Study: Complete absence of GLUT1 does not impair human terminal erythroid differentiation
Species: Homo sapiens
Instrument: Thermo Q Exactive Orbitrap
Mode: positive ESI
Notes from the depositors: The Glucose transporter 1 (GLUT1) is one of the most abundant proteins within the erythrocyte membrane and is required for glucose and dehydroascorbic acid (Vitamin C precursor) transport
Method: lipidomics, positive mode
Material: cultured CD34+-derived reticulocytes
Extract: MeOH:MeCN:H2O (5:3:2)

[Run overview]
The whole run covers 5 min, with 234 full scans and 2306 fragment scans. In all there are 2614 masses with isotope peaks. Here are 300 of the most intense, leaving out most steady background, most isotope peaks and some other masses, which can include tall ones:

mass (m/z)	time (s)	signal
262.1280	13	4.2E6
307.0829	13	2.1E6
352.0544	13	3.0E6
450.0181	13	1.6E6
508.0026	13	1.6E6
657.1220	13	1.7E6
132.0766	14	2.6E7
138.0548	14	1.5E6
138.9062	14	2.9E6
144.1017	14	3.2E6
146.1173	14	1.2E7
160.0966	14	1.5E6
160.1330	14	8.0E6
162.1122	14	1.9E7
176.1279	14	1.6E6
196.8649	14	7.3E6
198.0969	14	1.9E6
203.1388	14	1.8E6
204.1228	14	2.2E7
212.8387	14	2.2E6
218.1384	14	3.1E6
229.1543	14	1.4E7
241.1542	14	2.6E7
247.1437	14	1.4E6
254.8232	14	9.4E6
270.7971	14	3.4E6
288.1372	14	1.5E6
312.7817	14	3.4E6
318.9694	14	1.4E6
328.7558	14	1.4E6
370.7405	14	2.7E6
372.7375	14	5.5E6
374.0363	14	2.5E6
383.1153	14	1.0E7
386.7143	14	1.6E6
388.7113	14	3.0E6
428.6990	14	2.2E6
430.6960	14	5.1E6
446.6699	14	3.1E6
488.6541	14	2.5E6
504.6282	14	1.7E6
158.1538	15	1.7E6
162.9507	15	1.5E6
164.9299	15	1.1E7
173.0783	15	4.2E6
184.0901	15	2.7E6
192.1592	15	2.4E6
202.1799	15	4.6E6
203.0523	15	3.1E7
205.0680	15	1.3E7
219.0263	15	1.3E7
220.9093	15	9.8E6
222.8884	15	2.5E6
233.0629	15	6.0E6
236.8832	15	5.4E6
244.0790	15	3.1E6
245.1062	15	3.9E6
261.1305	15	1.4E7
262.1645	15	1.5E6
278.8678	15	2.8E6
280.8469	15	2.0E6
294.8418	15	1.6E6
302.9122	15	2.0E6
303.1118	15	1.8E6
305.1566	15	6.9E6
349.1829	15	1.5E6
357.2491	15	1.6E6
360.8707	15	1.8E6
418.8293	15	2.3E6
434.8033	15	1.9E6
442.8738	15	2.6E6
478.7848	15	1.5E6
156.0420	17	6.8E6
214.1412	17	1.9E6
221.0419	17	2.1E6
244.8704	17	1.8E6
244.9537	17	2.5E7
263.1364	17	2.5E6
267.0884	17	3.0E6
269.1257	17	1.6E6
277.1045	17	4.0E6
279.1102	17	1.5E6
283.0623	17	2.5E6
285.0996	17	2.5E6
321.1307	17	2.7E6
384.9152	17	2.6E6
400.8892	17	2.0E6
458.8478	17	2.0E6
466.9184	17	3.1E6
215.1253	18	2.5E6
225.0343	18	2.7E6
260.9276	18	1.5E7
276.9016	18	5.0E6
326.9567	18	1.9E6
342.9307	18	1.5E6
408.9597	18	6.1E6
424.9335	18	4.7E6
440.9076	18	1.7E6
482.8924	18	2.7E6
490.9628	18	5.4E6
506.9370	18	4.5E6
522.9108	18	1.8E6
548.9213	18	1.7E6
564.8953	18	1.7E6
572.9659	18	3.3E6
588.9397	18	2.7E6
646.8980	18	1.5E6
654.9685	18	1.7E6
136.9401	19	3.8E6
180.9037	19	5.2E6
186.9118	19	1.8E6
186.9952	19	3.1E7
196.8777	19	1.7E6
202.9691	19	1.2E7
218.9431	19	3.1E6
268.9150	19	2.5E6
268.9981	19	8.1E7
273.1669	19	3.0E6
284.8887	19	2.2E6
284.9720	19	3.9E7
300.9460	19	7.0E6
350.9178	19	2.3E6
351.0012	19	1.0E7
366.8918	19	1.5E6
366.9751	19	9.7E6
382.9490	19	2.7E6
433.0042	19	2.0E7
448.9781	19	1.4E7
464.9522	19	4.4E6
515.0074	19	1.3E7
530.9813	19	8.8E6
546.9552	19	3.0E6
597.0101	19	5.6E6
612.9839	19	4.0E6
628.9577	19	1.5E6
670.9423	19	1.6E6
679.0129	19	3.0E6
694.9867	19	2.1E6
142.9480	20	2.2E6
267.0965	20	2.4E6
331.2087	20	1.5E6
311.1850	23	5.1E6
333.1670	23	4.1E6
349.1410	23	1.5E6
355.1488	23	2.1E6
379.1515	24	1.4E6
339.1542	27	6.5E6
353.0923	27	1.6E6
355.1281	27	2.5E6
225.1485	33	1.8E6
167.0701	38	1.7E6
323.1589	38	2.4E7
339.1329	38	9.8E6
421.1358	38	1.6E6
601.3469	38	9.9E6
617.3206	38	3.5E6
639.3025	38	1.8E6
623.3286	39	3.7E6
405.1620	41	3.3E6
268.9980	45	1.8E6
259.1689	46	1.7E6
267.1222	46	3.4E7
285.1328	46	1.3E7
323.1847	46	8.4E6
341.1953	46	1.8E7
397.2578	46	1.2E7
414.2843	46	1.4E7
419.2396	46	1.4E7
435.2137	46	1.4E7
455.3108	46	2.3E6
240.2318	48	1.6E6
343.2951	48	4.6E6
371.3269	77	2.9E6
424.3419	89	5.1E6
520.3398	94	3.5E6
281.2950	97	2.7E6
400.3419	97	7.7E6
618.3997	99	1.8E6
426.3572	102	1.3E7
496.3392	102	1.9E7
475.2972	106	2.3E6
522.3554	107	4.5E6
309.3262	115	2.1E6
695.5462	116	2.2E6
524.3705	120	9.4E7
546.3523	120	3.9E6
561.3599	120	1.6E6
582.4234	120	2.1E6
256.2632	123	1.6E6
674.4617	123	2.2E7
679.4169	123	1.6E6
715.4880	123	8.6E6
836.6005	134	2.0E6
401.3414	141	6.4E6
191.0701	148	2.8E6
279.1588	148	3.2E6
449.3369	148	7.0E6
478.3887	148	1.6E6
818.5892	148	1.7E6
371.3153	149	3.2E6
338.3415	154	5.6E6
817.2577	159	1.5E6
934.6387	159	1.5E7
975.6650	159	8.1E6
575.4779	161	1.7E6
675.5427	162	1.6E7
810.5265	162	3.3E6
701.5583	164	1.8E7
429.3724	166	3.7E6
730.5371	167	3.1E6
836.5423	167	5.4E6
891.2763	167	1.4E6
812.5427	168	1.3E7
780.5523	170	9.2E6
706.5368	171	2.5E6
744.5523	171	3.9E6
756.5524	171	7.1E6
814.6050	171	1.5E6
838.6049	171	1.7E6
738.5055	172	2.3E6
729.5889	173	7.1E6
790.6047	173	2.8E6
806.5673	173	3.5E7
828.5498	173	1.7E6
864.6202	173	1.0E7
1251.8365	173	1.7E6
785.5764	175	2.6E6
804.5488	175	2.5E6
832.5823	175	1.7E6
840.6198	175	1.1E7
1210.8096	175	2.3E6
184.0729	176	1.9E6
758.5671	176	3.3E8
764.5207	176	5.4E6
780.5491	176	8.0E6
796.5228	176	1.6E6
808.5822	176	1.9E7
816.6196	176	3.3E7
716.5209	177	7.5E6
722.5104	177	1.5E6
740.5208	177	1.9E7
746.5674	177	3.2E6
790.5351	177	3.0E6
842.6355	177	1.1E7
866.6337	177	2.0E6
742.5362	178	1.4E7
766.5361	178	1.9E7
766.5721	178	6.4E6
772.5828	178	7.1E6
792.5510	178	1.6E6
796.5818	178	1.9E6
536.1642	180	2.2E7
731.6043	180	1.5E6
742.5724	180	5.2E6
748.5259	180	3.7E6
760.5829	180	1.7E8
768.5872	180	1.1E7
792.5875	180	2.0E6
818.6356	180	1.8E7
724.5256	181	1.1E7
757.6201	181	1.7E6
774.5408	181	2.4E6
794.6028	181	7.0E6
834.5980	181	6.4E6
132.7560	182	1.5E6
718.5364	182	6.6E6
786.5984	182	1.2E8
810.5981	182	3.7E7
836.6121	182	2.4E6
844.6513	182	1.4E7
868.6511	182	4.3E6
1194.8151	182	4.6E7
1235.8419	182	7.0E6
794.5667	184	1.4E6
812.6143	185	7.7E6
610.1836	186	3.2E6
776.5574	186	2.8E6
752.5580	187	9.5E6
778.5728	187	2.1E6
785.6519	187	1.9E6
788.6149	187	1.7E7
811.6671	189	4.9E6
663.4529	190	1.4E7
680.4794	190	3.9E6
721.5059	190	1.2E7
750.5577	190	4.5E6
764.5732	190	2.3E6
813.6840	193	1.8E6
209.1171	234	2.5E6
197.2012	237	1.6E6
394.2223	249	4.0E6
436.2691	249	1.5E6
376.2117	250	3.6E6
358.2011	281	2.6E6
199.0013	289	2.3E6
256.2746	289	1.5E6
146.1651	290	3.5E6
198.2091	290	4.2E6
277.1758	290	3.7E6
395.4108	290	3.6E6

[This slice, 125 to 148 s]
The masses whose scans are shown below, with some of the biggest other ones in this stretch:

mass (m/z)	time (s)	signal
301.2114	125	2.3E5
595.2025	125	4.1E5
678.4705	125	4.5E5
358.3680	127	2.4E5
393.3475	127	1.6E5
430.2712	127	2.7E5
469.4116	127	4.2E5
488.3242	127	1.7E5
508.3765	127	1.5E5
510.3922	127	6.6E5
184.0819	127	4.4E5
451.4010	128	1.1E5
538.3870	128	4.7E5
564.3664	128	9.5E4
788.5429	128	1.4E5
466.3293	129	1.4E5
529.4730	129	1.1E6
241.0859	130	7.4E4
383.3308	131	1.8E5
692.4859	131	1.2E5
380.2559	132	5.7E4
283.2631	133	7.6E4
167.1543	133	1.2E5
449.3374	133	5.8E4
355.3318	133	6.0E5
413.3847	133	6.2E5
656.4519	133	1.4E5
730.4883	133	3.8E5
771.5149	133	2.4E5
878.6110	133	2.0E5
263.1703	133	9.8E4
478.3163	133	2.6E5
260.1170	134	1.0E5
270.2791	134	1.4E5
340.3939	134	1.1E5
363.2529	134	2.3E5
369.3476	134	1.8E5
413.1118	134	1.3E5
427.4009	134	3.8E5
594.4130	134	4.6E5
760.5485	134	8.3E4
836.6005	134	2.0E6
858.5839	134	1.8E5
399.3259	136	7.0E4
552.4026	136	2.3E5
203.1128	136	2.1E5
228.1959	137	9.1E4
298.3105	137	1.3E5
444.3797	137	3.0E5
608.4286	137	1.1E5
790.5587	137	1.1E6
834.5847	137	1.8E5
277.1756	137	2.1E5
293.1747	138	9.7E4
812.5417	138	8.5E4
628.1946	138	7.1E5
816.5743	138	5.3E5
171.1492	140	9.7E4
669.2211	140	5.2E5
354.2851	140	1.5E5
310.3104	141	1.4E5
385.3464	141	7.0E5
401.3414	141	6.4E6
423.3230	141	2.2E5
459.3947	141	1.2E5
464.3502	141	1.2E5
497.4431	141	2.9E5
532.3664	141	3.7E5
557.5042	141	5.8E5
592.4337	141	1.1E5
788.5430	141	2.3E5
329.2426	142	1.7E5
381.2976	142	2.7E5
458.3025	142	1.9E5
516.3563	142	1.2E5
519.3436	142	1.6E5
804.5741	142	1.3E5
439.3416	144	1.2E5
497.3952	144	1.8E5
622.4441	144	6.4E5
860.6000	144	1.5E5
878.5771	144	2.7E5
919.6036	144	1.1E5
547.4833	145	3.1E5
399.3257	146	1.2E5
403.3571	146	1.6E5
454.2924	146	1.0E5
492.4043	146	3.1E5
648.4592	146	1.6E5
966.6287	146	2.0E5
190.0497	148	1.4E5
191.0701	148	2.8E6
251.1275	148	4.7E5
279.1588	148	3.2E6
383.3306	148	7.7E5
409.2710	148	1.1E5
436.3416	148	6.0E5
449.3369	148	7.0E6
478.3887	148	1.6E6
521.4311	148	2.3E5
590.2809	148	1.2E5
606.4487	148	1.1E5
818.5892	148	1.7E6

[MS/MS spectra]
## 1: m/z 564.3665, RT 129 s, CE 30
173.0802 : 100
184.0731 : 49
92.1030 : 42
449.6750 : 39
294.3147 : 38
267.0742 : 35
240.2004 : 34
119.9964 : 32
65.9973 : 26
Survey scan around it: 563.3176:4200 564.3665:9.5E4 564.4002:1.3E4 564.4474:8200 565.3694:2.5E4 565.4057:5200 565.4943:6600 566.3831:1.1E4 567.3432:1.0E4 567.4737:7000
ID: Ion formula probably C28H55NO8P+. A better scan would help confirm this.

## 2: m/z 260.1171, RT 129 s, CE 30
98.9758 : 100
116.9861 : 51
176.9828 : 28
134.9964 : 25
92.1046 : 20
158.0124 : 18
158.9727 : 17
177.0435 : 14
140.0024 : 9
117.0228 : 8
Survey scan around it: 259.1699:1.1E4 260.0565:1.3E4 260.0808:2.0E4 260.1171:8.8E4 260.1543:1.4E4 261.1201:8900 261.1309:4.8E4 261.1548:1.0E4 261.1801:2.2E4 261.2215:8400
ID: Likely calcium adduct ion: CaC10H22NO4+.

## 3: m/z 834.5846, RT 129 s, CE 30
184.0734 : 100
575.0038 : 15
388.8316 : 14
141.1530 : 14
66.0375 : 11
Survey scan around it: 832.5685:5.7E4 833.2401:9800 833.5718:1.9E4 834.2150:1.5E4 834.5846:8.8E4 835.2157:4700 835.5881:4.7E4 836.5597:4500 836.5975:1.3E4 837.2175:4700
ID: Ion formula probably C44H85NO11P+. Another ion of the same compound would help confirm this.
Annotated peaks:
m/z 184.0734 C5H15NO4P+

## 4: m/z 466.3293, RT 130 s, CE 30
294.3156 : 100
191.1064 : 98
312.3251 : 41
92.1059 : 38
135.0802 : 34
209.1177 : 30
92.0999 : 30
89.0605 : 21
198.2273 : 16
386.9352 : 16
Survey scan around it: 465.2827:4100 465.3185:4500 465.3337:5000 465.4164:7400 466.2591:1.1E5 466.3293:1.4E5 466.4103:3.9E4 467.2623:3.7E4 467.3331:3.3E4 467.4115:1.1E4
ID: Likely formula C23H48NO6P ([M+H]+, ion C23H49NO6P+). Likely class: Glycerophospholipids. A better scan would help confirm this. The spectrum may be mixed.
Annotated peaks:
m/z 135.0802 C9H11O+
m/z 191.1064 C12H15O2+
m/z 209.1177 C12H17O3+
m/z 294.3156 C20H40N+
Candidates for C23H48NO6P [M+H]+, with the chance of each:
11% CCCCCCCCC=CCCCCCCCCNCCOP(=O)(O)OCC(O)CO (in silico)
5% CCCCCCCCC=CCCCCCCCCC(CN)OP(=O)(O)OCC(O)CO
84% not listed

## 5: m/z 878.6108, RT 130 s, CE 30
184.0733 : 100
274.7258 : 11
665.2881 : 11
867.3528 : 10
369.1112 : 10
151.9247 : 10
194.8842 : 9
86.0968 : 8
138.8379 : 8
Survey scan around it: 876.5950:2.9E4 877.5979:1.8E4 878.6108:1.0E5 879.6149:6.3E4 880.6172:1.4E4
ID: Ion formula probably C46H89NO12P+.
Annotated peaks:
m/z 86.0968 C5H12N+
m/z 184.0733 C5H15NO4P+
m/z 369.1112 C17H22O7P+
Candidates for C46H90NO13P [M+H-H2O]+, with the chance of each:
46% CCCCCCCCCCCCCCCC(=O)OCC(COC1OC(COP(=O)([O-])OCC[N+](C)(C)C)C(O)C(O)C1O)OC(=O)CCCCCCCCCCCCCCC
54% not listed

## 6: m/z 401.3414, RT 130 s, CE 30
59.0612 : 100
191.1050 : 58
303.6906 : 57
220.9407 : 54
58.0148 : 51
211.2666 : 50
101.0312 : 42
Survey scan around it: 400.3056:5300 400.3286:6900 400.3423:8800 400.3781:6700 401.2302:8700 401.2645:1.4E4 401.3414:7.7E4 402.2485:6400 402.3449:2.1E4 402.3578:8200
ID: Ion formula C27H45O2+; adduct and structure open. A better scan would help confirm this. Some main peaks are unassigned, so the spectrum may be mixed.

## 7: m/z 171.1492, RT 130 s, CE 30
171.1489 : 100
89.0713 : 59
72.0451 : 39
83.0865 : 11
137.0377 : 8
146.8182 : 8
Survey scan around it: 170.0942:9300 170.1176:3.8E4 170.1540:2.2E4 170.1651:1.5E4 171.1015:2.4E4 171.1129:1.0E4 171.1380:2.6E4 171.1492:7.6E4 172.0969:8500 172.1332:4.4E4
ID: Likely formula C9H18N2O ([M+H]+, ion C9H19N2O+). The spectrum may be mixed.
Annotated peaks:
m/z 72.0451 C3H6NO+ (C6H13N lost)
m/z 83.0865 C6H11+ (C3H8N2O lost)
m/z 89.0713 C3H9N2O+ (C6H10 lost)
m/z 171.1489 precursor
Candidates for C9H18N2O [M+H]+, with the chance of each:
28% 3-Cyclohexyl-1,1-dimethylurea, CN(C)C(=O)NC1CCCCC1
3% 3-(cyclohexylamino)propanamide, NC(=O)CCNC1CCCCC1
69% not listed

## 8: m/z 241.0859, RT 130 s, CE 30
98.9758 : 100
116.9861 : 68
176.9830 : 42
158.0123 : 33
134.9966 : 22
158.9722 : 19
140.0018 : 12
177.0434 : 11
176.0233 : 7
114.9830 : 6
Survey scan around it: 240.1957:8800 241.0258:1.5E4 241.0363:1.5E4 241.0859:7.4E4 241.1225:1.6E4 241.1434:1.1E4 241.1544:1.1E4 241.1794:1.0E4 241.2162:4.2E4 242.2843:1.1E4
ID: Likely calcium adduct ion: CaC9H17N2O3+. The spectrum may be mixed.

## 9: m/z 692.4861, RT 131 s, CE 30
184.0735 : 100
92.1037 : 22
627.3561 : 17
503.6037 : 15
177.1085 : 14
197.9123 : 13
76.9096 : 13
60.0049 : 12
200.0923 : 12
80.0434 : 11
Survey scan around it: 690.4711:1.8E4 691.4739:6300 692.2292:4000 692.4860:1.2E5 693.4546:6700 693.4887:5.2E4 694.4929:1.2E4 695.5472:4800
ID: Ion formula probably C36H71NO9P+. A better scan would help confirm this. Some main peaks are unassigned, so the spectrum may be mixed.

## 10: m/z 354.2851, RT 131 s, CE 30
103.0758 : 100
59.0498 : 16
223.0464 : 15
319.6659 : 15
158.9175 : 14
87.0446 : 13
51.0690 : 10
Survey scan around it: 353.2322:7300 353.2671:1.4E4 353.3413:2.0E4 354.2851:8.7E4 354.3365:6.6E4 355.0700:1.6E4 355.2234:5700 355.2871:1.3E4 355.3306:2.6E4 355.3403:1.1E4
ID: Ion formula probably C17H40NO6+. Likely class: Organooxygen compounds. A better scan would help confirm this.
Annotated peaks:
m/z 59.0498 C3H7O+
m/z 87.0446 C4H7O2+
m/z 103.0758 C5H11O2+
Candidates for C17H36O6 [M+NH4]+, with the chance of each:
14% CCCCCCOCCOCCOCCOCCOCCOC
86% not listed

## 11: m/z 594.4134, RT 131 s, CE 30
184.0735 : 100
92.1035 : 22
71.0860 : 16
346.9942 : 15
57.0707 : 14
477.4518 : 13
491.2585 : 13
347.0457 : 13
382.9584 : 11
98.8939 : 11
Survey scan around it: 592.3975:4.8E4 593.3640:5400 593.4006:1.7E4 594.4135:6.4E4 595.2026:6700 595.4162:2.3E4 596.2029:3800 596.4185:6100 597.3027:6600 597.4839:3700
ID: Likely the lipid PC 22:0 (C30H60NO8P, [M+H]+).
Annotated peaks:
m/z 57.0707 C4H9+
m/z 71.0860 C5H11+
m/z 184.0735 C5H15NO4P+

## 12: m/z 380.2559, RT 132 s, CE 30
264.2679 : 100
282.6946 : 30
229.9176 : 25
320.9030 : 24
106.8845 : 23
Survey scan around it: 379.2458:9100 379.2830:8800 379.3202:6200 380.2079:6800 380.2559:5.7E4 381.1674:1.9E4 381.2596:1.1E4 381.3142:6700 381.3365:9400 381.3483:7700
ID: Ion formula probably C18H39NO5P+. Some main peaks are unassigned, so the spectrum may be mixed.

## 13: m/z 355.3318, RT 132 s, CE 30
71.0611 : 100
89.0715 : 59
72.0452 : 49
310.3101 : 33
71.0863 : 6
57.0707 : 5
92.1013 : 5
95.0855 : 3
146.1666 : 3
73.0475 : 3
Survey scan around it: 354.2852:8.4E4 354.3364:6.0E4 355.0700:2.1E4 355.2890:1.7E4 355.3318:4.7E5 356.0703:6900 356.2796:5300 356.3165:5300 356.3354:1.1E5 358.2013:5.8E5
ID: Likely formula C21H42N2O2 ([M+H]+, ion C21H43N2O2+).
Annotated peaks:
m/z 57.0707 C4H9+
m/z 71.0611 C3H7N2+
m/z 71.0863 C5H11+
m/z 72.0452 C3H6NO+
m/z 89.0715 C3H9N2O+

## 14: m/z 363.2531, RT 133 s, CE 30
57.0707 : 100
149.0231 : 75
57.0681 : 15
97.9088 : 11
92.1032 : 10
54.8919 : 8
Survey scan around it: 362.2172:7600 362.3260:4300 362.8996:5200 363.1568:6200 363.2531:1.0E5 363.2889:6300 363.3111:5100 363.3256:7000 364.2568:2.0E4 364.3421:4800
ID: Likely formula C22H34O4 ([M+H]+, ion C22H35O4+). Likely class: Benzene and substituted derivatives.
Annotated peaks:
m/z 57.0707 C4H9+
m/z 149.0231 C8H5O3+
Candidates for C22H34O4 [M+H]+, with the chance of each:
20% Diisoheptyl phthalate, CC(C)CCCCOC(=O)c1ccccc1C(=O)OCCCCC(C)C
20% Diheptyl phthalate, CCCCCCCOC(=O)c1ccccc1C(=O)OCCCCCCC
5% bis(2,4-dimethylpentan-3-yl) benzene-1,2-dicarboxylate, CC(C)C(OC(=O)c1ccccc1C(=O)OC(C(C)C)C(C)C)C(C)C
55% not listed

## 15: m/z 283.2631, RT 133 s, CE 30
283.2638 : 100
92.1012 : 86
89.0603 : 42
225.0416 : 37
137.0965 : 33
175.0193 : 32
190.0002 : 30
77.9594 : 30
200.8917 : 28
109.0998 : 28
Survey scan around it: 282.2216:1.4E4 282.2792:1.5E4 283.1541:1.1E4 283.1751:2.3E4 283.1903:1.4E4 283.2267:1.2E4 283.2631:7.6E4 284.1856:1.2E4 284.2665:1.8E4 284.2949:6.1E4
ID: Ion formula probably C18H35O2+. A better scan would help confirm this. Some main peaks are unassigned, so the spectrum may be mixed. The spectrum may be mixed.

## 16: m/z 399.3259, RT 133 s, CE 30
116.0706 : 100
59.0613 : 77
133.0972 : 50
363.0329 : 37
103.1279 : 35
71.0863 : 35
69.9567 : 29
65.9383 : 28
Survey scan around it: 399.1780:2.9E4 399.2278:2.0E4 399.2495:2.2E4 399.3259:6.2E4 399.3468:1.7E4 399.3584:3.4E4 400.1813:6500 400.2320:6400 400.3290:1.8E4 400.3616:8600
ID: Ion formula C27H43O2+; adduct and structure open. A better scan would help confirm this. Some main peaks are unassigned, so the spectrum may be mixed. The spectrum may be mixed.

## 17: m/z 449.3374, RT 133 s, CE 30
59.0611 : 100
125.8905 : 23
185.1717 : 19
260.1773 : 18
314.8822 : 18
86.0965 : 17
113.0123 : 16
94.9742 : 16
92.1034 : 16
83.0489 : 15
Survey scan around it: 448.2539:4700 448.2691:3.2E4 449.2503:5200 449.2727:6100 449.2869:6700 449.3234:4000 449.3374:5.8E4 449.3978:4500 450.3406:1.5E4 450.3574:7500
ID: Ion formula probably C26H45N2O4+.
Annotated peaks:
m/z 59.0611 C2H7N2+
m/z 83.0489 C5H7O+
m/z 86.0965 C5H12N+
m/z 260.1773 C17H24O2+•

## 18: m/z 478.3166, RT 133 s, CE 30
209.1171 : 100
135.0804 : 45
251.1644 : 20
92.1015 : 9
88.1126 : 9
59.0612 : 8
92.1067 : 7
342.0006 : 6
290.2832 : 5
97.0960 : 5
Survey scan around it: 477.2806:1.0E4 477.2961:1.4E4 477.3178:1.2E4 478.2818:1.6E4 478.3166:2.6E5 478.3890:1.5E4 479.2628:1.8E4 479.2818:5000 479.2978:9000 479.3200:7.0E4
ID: [M+NH4]+ of C27H40O6; a weak lead is CC(C)OCC(O)COc1ccc(C(C)(C)c2ccc(OCC(O)COC(C)C)cc2)cc1 or something close to it. Likely class: Benzene and substituted derivatives.
Annotated peaks:
m/z 135.0804 C9H11O+
m/z 209.1171 C12H17O3+
m/z 251.1644 C15H23O3+
Candidates for C27H40O6 [M+NH4]+, with the chance of each:
41% CC(C)OCC(O)COc1ccc(C(C)(C)c2ccc(OCC(O)COC(C)C)cc2)cc1
59% not listed

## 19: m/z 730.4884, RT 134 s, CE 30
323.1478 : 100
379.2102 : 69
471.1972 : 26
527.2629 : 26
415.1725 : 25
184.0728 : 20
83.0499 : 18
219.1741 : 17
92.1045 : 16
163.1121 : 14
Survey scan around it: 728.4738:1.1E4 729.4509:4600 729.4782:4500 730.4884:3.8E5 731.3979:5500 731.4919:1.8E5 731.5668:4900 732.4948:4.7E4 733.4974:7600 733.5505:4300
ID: Ion formula probably C42H68NO9+. The call may need more than this one scan.

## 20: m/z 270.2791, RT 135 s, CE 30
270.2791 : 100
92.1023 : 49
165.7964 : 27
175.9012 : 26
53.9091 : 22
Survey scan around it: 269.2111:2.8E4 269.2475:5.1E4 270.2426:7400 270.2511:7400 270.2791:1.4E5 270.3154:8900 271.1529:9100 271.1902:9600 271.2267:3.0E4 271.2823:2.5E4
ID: Ion formula probably C17H36NO+.

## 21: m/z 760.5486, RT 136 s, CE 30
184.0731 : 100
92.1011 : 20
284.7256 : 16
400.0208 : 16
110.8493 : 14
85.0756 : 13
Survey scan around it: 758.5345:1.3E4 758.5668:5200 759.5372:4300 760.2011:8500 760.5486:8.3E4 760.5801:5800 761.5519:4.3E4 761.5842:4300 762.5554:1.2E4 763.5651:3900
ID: Ion formula probably C41H79NO9P+.
Annotated peaks:
m/z 184.0731 C5H15NO4P+

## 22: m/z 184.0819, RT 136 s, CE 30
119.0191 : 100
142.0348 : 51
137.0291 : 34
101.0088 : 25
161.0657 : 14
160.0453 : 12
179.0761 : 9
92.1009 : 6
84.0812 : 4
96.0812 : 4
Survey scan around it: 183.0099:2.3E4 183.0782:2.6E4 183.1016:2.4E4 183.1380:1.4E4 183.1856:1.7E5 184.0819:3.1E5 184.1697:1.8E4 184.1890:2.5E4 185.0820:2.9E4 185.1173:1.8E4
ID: Likely magnesium adduct ion: MgC7H14NO3+.

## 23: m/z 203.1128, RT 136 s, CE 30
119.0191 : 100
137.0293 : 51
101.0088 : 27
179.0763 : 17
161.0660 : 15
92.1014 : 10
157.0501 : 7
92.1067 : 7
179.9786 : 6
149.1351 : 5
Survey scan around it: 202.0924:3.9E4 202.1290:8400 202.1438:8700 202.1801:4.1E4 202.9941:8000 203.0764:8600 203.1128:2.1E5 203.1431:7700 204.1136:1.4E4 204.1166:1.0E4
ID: Likely magnesium adduct ion: MgC8H19O4+.

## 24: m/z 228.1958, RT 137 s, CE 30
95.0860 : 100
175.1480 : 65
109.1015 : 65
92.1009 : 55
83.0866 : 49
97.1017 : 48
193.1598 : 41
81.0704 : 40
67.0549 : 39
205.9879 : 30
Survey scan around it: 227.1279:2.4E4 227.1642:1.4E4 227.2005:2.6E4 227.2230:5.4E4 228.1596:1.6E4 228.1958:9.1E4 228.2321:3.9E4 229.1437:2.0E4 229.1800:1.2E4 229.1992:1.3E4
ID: Ion formula C13H26NO2+; adduct and structure open.
Annotated peaks:
m/z 67.0549 C5H7+
m/z 81.0704 C6H9+
m/z 83.0866 C6H11+
m/z 95.0860 C7H11+
m/z 97.1017 C7H13+
m/z 109.1015 C8H13+
m/z 175.1480 C13H19+ (2 H2O + NH3 lost)
m/z 193.1598 C13H21O+ (H2O + NH3 lost)

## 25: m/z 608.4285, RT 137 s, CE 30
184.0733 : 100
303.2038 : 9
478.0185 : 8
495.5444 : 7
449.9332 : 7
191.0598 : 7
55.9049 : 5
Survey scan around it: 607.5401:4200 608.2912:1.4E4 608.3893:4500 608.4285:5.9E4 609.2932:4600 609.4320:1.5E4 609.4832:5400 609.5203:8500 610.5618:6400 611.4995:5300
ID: Likely the lipid PC 23:0 (C31H62NO8P, [M+H]+).
Annotated peaks:
m/z 184.0733 C5H15NO4P+

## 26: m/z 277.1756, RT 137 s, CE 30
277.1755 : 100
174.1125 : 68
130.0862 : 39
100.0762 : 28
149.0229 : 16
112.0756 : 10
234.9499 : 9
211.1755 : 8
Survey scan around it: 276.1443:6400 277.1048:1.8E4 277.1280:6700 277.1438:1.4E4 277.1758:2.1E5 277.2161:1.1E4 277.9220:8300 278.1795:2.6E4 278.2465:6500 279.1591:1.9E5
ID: Ion formula probably C12H25N2O5+.
Annotated peaks:
m/z 100.0762 C5H10NO+
m/z 112.0756 C6H10NO+
m/z 130.0862 C6H12NO2+
m/z 149.0229 C8H5O3+
m/z 174.1125 C8H16NO3+
m/z 277.1755 precursor

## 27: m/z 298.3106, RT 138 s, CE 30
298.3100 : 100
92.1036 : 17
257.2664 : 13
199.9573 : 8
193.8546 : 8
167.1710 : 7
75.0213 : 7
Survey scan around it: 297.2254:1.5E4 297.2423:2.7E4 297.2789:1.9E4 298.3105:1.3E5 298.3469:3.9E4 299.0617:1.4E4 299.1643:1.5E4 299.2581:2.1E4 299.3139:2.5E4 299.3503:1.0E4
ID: Ion formula probably C19H40NO+.

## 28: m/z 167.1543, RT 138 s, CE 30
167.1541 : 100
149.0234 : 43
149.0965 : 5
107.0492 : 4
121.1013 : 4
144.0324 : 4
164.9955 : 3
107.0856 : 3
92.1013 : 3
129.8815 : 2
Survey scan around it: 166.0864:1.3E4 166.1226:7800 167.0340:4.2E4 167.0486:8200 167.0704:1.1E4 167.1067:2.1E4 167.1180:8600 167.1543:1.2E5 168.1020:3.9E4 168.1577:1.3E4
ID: Ion formula probably C10H19N2+. The call may need more than this one scan.

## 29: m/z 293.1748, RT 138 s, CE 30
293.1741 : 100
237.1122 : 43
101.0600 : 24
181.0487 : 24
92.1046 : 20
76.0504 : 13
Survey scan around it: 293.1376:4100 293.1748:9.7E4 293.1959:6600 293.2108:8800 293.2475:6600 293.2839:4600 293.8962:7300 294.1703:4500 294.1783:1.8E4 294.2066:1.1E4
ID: Ion formula probably C17H25O4+.
Annotated peaks:
m/z 101.0600 C5H9O2+
m/z 237.1122 C13H17O4+ (C4H8 lost)
m/z 293.1741 precursor
Candidates for C17H24O4 [M+H]+, with the chance of each:
26% CCC(C)C(=O)c1c(OC)cc2c(c1O)CCC(C)(C)O2
5% dibutyl 2-methylbenzene-1,4-dicarboxylate, CCCCOC(=O)c1ccc(C(=O)OCCCC)c(C)c1
69% not listed

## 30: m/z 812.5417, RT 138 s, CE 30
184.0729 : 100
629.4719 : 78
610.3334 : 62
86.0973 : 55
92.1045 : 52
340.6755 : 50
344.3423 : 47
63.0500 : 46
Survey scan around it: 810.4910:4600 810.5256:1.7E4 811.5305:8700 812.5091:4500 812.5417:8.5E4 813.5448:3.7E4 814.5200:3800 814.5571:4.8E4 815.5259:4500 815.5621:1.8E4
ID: Ion formula C44H79NO10P+; adduct and structure open. A better scan would help confirm this.

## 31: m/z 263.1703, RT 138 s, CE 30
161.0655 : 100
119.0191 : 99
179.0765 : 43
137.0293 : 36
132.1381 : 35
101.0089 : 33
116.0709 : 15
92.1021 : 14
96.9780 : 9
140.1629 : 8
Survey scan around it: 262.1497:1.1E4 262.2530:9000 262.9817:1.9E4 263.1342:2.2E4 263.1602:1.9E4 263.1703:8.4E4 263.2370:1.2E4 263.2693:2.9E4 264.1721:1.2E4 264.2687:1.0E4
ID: No confident formula. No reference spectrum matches. The spectrum may be mixed.

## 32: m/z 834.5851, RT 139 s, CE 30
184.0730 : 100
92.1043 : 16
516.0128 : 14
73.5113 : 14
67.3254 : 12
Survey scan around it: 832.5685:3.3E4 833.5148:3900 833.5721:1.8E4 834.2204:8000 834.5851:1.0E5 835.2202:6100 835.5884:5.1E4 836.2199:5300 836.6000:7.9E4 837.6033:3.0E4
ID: Ion formula probably C44H85NO11P+. Another ion of the same compound would help confirm this.
Annotated peaks:
m/z 184.0730 C5H15NO4P+

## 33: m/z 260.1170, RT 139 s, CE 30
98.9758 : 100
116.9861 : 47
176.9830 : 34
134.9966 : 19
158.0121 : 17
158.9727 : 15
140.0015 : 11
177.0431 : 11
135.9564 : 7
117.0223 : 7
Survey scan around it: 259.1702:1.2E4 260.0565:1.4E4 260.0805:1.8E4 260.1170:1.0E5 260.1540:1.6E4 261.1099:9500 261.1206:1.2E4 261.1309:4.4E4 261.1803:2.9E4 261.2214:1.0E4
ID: Likely calcium adduct ion: CaC10H22NO4+.

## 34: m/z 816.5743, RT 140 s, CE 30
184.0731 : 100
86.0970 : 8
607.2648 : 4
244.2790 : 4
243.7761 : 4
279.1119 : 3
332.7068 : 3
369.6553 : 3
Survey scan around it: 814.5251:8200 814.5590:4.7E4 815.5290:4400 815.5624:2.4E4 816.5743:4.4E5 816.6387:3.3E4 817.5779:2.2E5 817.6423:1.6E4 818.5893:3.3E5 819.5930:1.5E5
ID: Likely formula C44H82NO10P ([M+H]+, ion C44H83NO10P+). Likely class: Glycerophospholipids.
Annotated peaks:
m/z 86.0970 C5H12N+
m/z 184.0731 C5H15NO4P+
Candidates for C44H82NO10P [M+H]+, with the chance of each:
12% CCCCCCCCCCCCCCCCOCC(COP(=O)([O-])OCC[N+](C)(C)C)OC(=O)CCCC=CCC1C2CC(OO2)C1C=CC(O)CCCCC
88% not listed

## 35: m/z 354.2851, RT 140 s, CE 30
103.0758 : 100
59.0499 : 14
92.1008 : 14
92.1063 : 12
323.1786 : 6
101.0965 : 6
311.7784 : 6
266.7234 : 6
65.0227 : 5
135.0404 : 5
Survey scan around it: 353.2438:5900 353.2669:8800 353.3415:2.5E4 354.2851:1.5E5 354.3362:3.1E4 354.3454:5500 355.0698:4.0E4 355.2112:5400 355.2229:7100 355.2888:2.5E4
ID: Ion formula probably C17H40NO6+. Likely class: Organooxygen compounds.
Annotated peaks:
m/z 59.0499 C3H7O+
m/z 65.0227 CH5O3+
m/z 101.0965 C6H13O+
m/z 103.0758 C5H11O2+
Candidates for C17H36O6 [M+NH4]+, with the chance of each:
11% CCCCCCOCCOCCOCCOCCOCCOC
3% 1,7-bis[2-(2-methoxyethoxy)ethoxy]heptane, COCCOCCOCCCCCCCOCCOCCOC
86% not listed

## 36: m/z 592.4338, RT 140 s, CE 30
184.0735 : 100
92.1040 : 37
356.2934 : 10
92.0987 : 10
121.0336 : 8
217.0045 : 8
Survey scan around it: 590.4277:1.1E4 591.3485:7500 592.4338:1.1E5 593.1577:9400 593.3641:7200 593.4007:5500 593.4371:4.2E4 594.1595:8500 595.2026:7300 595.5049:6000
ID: Likely the lipid PC O-23:1 (C31H62NO7P, [M+H]+).
Annotated peaks:
m/z 184.0735 C5H15NO4P+

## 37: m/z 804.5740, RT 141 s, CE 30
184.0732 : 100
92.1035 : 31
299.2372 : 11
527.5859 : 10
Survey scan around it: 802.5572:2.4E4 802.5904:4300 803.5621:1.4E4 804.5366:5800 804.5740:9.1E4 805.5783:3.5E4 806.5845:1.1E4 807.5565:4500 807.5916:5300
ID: Ion formula probably C43H83NO10P+. Likely class: Glycerophospholipids.
Annotated peaks:
m/z 184.0732 C5H15NO4P+
m/z 299.2372 C21H31O+
Candidates for C43H83NO10P [M]+, with the chance of each:
26% C=CC(=O)OCCCCCCCCCCCCCCCC(=O)OC(COC(=O)CCCCCCCCCCCCCCC)COP(=O)(O)OCC[N+](C)(C)C
74% not listed

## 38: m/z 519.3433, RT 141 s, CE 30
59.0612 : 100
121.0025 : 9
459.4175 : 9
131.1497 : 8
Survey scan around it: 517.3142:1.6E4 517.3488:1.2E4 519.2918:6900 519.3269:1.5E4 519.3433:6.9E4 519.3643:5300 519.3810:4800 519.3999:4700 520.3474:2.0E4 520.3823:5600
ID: Ion formula probably C29H47N2O6+. Another ion of the same compound would help confirm this.
Annotated peaks:
m/z 59.0612 C2H7N2+

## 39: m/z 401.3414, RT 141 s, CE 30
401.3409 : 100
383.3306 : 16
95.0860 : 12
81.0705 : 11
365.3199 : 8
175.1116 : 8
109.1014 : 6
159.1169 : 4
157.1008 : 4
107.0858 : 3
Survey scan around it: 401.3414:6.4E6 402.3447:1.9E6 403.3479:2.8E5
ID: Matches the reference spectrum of 7-Oxocholesterol. Formula C27H44O2, ion [M+H]+, structure CC(C)CCCC(C)C1CCC2C3C(=O)C=C4CC(O)CCC4(C)C3CCC12C. Compound class: Steroids and steroid derivatives.
Annotated peaks:
m/z 81.0705 C6H9+
m/z 95.0860 C7H11+
m/z 107.0858 C8H11+
m/z 109.1014 C8H13+
m/z 157.1008 C12H13+
m/z 159.1169 C12H15+
m/z 175.1116 C12H15O+
m/z 383.3306 C27H43O+ (H2O lost)
m/z 401.3409 precursor

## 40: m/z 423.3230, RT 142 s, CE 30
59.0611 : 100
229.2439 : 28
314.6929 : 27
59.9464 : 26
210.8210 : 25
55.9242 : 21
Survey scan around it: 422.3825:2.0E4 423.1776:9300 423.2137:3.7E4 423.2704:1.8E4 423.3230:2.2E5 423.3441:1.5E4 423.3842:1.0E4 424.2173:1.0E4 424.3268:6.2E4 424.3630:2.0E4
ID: Appears at about the same time as scan 39, and together they fit one molecule, C27H44O2, as [M+H]+ there and [M+Na]+ here. That would make the ion C27H44NaO2+.

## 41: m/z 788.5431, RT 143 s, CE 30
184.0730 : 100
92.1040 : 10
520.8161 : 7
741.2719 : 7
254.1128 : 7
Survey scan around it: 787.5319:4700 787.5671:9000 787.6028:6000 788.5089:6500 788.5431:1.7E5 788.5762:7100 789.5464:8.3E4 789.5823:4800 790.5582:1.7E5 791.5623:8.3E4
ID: Ion formula C42H79NO10P+; adduct and structure open. Likely class: Glycerophospholipids.
Annotated peaks:
m/z 184.0730 C5H15NO4P+

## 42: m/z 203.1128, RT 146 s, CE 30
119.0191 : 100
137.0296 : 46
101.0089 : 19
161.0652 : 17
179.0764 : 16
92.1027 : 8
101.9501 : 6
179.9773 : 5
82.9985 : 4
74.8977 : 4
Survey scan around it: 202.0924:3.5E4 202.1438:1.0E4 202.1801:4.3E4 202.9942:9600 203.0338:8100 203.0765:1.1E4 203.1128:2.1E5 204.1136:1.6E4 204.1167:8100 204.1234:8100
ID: Likely magnesium adduct ion: MgC8H19O4+.

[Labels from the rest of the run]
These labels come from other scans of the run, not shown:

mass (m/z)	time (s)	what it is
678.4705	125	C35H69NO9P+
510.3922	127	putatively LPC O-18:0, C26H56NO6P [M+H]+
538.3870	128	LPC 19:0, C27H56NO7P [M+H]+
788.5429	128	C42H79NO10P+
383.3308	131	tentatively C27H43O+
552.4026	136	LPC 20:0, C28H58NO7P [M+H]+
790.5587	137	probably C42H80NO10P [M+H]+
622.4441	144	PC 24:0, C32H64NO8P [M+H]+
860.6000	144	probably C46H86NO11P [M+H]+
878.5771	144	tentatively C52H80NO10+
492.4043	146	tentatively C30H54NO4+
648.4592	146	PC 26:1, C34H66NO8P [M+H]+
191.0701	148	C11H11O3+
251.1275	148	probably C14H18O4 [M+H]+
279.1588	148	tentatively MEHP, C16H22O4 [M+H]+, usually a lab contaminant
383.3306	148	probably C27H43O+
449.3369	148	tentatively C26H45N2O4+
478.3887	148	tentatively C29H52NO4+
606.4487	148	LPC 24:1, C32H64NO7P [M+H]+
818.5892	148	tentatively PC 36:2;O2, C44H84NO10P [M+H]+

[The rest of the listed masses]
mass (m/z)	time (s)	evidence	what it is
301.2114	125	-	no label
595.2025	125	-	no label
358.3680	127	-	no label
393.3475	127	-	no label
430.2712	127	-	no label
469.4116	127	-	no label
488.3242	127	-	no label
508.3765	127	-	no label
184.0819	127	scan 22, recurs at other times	probably a magnesium adduct ion (perhaps background, or a peak's tail)
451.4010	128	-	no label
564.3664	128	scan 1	tentatively C28H55NO8P+
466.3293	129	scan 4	probably C23H48NO6P [M+H]+ (the spectrum may be mixed)
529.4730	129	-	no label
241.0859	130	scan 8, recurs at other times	probably a calcium adduct ion (perhaps background, or a peak's tail)
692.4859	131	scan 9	tentatively C36H71NO9P+ (the spectrum may be mixed)
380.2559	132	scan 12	tentatively C18H39NO5P+ (the spectrum may be mixed)
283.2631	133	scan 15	tentatively C18H35O2+ (the spectrum may be mixed)
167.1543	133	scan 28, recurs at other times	tentatively C10H19N2+ (perhaps background, or a peak's tail)
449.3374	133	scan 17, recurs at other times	tentatively C26H45N2O4+ (perhaps background, or a peak's tail)
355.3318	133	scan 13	probably C21H42N2O2 [M+H]+
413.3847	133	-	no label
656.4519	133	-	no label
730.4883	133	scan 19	tentatively C42H68NO9+
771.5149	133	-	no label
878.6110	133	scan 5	tentatively C46H89NO12P+
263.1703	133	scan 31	no label
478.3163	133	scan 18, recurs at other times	tentatively CC(C)OCC(O)COc1ccc(C(C)(C)c2ccc(OCC(O)COC(C)C)cc2)cc1 or an isomer, C27H40O6 [M+NH4]+, usually a lab contaminant (perhaps background, or a peak's tail)
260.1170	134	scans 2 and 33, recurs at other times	probably a calcium adduct ion (perhaps background, or a peak's tail)
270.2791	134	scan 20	tentatively C17H36NO+
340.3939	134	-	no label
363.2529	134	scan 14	probably C22H34O4 [M+H]+
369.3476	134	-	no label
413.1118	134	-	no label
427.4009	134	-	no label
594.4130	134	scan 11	likely PC 22:0, C30H60NO8P [M+H]+
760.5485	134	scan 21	tentatively C41H79NO9P+
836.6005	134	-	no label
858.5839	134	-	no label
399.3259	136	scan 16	probably C27H43O2+ (the spectrum may be mixed)
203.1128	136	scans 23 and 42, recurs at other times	probably a magnesium adduct ion (perhaps background, or a peak's tail)
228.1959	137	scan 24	C13H26NO2+
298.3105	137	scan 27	tentatively C19H40NO+
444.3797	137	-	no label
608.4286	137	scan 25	likely PC 23:0, C31H62NO8P [M+H]+
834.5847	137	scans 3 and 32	tentatively C44H85NO11P+
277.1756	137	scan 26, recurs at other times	tentatively C12H25N2O5+ (perhaps background, or a peak's tail)
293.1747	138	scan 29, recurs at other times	tentatively C17H25O4+ (perhaps background, or a peak's tail)
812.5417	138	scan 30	probably C44H79NO10P+
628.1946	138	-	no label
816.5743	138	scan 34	probably C44H82NO10P [M+H]+
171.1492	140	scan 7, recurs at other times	probably C9H18N2O [M+H]+ (the spectrum may be mixed) (perhaps background, or a peak's tail)
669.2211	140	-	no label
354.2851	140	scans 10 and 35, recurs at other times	tentatively C17H40NO6+ (perhaps background, or a peak's tail)
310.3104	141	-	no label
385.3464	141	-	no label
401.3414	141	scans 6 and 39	putatively 7-Oxocholesterol, C27H44O2 [M+H]+
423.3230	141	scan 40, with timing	probably [M+Na]+ of the molecule that gives 401.3414 (putatively 7-Oxocholesterol)
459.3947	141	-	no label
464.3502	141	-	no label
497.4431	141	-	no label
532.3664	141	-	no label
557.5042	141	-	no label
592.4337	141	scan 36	likely PC O-23:1, C31H62NO7P [M+H]+
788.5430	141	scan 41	C42H79NO10P+
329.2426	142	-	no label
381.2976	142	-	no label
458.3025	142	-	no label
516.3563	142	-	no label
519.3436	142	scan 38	tentatively C29H47N2O6+
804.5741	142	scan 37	tentatively C43H83NO10P+
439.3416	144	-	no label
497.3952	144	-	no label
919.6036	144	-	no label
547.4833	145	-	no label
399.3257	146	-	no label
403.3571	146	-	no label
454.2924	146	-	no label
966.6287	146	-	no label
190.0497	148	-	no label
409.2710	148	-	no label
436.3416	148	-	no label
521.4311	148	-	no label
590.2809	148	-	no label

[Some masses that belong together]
- At 141 s, 2 masses probably come from one molecule, putatively 7-Oxocholesterol (C27H44O2): 401.3414 [M+H]+ and 423.3230 [M+Na]+.